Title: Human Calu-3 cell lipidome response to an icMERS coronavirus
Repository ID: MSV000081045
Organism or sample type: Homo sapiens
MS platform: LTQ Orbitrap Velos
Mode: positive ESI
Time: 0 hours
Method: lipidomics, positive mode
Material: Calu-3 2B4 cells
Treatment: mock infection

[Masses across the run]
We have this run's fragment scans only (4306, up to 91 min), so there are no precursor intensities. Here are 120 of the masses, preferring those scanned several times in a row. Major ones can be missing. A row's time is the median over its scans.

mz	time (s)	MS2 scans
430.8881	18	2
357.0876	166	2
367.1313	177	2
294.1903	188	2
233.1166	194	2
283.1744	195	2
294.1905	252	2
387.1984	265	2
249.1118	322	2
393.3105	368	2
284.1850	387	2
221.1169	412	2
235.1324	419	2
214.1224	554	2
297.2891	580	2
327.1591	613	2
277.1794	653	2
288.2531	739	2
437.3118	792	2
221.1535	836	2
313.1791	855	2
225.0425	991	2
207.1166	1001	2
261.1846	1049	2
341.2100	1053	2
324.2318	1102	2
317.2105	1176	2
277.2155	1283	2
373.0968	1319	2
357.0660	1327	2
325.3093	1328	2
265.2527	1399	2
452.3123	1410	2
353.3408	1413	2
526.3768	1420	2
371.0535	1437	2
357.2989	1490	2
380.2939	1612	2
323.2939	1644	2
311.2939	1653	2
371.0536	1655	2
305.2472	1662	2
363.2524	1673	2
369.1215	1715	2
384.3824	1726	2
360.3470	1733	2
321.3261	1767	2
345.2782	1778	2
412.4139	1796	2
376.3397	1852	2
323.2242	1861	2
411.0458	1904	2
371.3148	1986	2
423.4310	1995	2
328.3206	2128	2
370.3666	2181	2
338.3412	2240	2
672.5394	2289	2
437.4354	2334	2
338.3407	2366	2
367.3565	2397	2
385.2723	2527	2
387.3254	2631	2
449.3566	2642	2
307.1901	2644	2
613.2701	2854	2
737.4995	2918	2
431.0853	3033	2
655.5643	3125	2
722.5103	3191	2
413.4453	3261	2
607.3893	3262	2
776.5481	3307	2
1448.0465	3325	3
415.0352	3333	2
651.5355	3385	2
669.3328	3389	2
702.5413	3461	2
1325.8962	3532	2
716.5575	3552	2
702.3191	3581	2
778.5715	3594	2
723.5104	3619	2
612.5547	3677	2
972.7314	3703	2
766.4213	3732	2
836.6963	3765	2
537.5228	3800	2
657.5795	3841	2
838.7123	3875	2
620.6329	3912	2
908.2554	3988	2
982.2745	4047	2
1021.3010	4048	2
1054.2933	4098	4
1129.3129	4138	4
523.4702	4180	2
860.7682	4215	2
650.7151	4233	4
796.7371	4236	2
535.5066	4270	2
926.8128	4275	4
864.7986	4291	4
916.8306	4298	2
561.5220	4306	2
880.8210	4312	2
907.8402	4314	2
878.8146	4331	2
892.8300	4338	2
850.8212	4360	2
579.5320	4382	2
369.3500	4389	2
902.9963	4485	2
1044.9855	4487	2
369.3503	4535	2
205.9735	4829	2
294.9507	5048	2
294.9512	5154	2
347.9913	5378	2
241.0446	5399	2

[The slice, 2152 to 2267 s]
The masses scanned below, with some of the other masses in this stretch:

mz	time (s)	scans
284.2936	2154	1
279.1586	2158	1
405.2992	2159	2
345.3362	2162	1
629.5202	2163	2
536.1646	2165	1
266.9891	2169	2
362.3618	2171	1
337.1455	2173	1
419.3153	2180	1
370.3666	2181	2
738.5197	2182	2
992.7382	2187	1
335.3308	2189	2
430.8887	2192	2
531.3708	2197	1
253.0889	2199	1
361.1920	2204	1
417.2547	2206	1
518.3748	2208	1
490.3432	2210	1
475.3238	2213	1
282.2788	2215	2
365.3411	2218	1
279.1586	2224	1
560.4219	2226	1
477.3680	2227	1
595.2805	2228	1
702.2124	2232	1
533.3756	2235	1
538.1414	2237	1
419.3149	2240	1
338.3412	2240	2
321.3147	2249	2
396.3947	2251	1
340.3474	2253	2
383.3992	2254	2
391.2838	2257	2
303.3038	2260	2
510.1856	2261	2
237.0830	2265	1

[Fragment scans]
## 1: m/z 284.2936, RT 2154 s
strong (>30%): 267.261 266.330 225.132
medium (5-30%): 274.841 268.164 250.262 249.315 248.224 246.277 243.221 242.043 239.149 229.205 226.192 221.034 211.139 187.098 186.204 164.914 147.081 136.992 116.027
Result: Ion formula probably C18H38NO+.

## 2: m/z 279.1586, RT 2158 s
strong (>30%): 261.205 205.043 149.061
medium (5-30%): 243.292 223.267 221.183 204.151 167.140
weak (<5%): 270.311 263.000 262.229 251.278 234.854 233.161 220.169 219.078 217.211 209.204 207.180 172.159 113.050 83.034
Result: Ion formula C16H23O4+; adduct and structure open. This scan alone may not settle the call. Much of the strong signal is not assigned to this ion.

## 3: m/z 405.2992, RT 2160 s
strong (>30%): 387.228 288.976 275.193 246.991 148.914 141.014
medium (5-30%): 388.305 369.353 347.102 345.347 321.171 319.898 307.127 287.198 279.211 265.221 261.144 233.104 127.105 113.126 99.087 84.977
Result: Ion formula probably C25H41O4+. This scan alone may not settle the call. Much of the strong signal is not assigned to this ion.

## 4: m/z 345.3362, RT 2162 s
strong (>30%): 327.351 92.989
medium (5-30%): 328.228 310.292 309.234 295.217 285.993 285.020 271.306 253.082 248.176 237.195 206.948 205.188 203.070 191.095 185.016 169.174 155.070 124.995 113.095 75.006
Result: Ion formula probably C21H45O3+. This scan alone may not settle the call.

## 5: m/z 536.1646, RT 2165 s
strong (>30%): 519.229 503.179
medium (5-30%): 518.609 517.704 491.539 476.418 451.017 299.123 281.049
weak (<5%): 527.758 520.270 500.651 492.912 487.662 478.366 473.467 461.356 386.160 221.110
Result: Likely siloxane background ion. This scan alone may not settle the call.

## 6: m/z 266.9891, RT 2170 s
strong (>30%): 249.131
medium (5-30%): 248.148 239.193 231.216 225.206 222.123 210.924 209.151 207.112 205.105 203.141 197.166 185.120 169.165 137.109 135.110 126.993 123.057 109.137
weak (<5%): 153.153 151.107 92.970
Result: Likely inorganic or metal-containing ion. This scan alone may not settle the call.

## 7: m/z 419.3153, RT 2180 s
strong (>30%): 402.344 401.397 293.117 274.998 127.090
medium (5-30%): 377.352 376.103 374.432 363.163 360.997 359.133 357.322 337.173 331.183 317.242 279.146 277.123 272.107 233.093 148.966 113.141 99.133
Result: Ion formula probably C26H43O4+. This scan alone may not settle the call. Much of the strong signal is not assigned to this ion.

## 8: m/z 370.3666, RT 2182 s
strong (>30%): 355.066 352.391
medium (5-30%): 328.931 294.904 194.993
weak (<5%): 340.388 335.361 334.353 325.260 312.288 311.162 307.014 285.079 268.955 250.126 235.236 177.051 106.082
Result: Ion formula C23H48NO2+; adduct and structure open. This scan alone may not settle the call. Much of the strong signal is not assigned to this ion.

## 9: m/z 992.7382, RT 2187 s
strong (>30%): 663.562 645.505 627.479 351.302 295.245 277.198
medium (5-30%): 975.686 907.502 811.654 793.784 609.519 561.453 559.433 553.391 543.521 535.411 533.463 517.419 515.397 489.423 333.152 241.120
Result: Ion formula probably C57H102NO12+. This scan alone may not settle the call.
Peak formulas, by exact mass: 811.654: C55H87O4+; 645.505: C40H69O6+; 627.479: C36H67O8+; 561.453: C35H61O5+; 559.433: C35H59O5+; 553.391: C28H57O10+; 515.397: C32H53NO4+•

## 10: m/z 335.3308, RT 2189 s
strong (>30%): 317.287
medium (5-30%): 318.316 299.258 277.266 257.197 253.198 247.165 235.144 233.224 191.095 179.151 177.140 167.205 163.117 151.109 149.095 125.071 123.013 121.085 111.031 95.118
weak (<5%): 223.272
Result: Ion formula probably C23H43O+. This scan alone may not settle the call. Much of the strong signal is not assigned to this ion.

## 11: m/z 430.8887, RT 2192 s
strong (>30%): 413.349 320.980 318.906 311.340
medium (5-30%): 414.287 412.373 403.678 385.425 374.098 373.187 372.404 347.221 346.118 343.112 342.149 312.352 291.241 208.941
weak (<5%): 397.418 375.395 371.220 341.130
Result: Likely inorganic or metal-containing ion. This scan alone may not settle the call.

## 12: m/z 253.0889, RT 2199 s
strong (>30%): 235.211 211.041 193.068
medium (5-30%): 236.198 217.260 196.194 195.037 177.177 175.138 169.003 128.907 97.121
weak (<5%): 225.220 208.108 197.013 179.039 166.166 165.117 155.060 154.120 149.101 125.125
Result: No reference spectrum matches. No formula scored well. Precursor loses C3H6 to 211.041, C2H4O2 to 193.068.

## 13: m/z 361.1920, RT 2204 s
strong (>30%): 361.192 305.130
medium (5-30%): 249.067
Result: Ion formula probably C21H30O3P+. Class: Benzene and substituted derivatives.
Ranked candidates for C21H29O3P [M+H]+: CC(C)(C)c1ccc(OP(C)(=O)Oc2ccc(C(C)(C)C)cc2)cc1: 0.19; CC(C)(C)c1ccccc1OP(C)(=O)Oc1ccccc1C(C)(C)C (in silico): 0.03; something else: 0.78
Peak formulas, by exact mass: 361.192: C21H30O3P+ (precursor); 305.130: C17H22O3P+; 249.067: C13H14O3P+

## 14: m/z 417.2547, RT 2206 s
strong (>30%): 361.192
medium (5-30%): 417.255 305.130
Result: C25H38O3P+; most likely C25H37O3P as [M+H]+. No structure assigned. Class: Benzene and substituted derivatives. This scan alone may not settle the call.
Ranked candidates for C25H37O3P [M+H]+: CC(C)(C)c1ccc(OP(C)(=O)Oc2ccc(C(C)(C)C)cc2C(C)(C)C)cc1 (in silico): 0.06; Cc1ccc(OP(O)Oc2ccc(C(C)(C)C)cc2C(C)(C)C)c(C(C)(C)C)c1: 0.04; Cc1cc(C(C)(C)C)ccc1OP(O)Oc1ccc(C(C)(C)C)cc1C(C)(C)C: 0.03; something else: 0.87
Peak formulas, by exact mass: 417.255: C25H38O3P+ (precursor); 361.192: C21H30O3P+; 305.130: C17H22O3P+

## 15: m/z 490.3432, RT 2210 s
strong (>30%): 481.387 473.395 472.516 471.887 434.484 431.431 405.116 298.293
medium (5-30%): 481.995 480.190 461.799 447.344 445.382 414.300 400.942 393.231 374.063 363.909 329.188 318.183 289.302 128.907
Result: Ion formula probably C29H49NO3P+. This ion alone may not settle the call.

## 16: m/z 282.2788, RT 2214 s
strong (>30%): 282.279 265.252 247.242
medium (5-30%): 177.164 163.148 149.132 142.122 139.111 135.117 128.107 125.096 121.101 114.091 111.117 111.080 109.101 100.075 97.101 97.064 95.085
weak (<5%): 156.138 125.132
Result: A weak lead: FA 18:1 amide, C18H35NO, [M+H]+.
Peak formulas, by exact mass: 282.279: C18H36NO+ (precursor); 265.252: C18H33O+; 247.242: C18H31+; 156.138: C9H18NO+; 149.132: C11H17+; 142.122: C8H16NO+; 139.111: C9H15O+; 135.117: C10H15+; 128.107: C7H14NO+; 125.132: C9H17+; 125.096: C8H13O+; 121.101: C9H13+; 114.091: C6H12NO+; 111.117: C8H15+; 111.080: C7H11O+; 109.101: C8H13+; 100.075: C5H10NO+; 97.101: C7H13+; 97.064: C6H9O+; 95.085: C7H11+

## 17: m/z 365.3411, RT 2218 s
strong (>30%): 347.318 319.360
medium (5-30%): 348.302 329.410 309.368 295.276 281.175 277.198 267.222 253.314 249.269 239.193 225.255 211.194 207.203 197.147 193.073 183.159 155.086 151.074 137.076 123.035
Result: Ion formula C24H45O2+; adduct and structure open. This scan alone may not settle the call. Much of the strong signal is not assigned to this ion.

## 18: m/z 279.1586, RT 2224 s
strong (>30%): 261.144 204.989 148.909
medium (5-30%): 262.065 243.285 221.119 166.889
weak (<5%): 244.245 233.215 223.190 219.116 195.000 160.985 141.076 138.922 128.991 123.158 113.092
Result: Ion formula C16H23O4+; adduct and structure open. This scan alone may not settle the call.

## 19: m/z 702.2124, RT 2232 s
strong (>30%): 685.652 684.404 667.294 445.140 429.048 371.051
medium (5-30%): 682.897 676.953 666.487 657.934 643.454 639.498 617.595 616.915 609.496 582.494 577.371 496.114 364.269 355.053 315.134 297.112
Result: Likely siloxane background ion. This scan alone may not settle the call.

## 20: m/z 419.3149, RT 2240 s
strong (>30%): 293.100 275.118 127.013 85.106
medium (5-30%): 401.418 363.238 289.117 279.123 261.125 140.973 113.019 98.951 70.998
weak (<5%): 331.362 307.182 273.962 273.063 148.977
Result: Ion formula C26H43O4+; adduct and structure open. This scan alone may not settle the call. Much of the strong signal is not assigned to this ion.

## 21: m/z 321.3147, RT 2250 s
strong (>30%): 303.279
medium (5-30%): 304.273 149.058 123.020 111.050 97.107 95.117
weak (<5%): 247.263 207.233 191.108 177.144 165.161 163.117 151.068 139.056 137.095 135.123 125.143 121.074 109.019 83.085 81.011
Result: Ion formula C22H41O+; adduct and structure open. This scan alone may not settle the call. Much of the strong signal is not assigned to this ion.

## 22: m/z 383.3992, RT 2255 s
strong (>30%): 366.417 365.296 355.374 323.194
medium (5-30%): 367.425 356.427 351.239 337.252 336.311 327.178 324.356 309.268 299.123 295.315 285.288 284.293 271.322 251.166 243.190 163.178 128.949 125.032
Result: Ion formula probably C24H51N2O+. This scan alone may not settle the call.

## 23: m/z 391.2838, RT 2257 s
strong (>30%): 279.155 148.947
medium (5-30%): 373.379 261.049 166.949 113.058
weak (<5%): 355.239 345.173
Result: Ion formula probably C24H39O4+. This scan alone may not settle the call. Much of the strong signal is not assigned to this ion.

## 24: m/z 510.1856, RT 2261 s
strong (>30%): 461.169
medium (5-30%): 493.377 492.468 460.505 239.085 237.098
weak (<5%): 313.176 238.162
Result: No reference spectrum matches. Candidate ion formulas, none certain: C26H28N3O8+, score 0.11.

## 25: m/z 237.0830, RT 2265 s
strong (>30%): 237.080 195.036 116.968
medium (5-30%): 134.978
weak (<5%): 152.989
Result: Likely inorganic or metal-containing ion.

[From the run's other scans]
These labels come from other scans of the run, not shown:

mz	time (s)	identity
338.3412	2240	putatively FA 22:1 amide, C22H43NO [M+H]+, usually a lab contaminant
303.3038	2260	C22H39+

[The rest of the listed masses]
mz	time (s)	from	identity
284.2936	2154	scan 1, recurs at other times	tentatively C18H38NO+ (perhaps background, or a peak's tail)
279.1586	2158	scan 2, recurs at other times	probably C16H23O4+ (the spectrum may be mixed) (perhaps background, or a peak's tail)
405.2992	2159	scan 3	tentatively C25H41O4+ (the spectrum may be mixed)
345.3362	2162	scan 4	tentatively C21H45O3+
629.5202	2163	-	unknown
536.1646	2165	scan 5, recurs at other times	probably a siloxane background ion (perhaps background, or a peak's tail)
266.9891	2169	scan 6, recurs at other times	probably an inorganic or metal-containing ion (perhaps background, or a peak's tail)
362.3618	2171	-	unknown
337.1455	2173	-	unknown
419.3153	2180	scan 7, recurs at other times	tentatively C26H43O4+ (the spectrum may be mixed) (perhaps background, or a peak's tail)
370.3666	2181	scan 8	probably C23H48NO2+ (the spectrum may be mixed)
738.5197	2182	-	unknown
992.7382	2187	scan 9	tentatively C57H102NO12+
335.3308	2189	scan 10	tentatively C23H43O+ (the spectrum may be mixed)
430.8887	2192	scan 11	probably an inorganic or metal-containing ion
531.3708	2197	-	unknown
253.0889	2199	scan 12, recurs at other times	unknown (perhaps background, or a peak's tail)
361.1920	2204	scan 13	tentatively C21H30O3P+
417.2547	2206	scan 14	probably C25H37O3P [M+H]+
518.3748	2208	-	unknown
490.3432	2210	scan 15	tentatively C29H49NO3P+
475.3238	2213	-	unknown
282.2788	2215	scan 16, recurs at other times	tentatively FA 18:1 amide, C18H35NO [M+H]+, usually a lab contaminant (perhaps background, or a peak's tail)
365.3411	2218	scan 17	probably C24H45O2+ (the spectrum may be mixed)
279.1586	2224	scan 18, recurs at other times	probably C16H23O4+ (perhaps background, or a peak's tail)
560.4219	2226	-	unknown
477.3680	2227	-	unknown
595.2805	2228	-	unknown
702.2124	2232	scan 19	probably a siloxane background ion
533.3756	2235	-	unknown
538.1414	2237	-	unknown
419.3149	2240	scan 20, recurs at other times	probably C26H43O4+ (the spectrum may be mixed) (perhaps background, or a peak's tail)
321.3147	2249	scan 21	probably C22H41O+ (the spectrum may be mixed)
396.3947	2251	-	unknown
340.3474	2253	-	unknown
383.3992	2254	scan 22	tentatively C24H51N2O+
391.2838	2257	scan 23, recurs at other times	tentatively C24H39O4+ (the spectrum may be mixed) (perhaps background, or a peak's tail)
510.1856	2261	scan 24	unknown
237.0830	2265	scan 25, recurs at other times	probably an inorganic or metal-containing ion (perhaps background, or a peak's tail)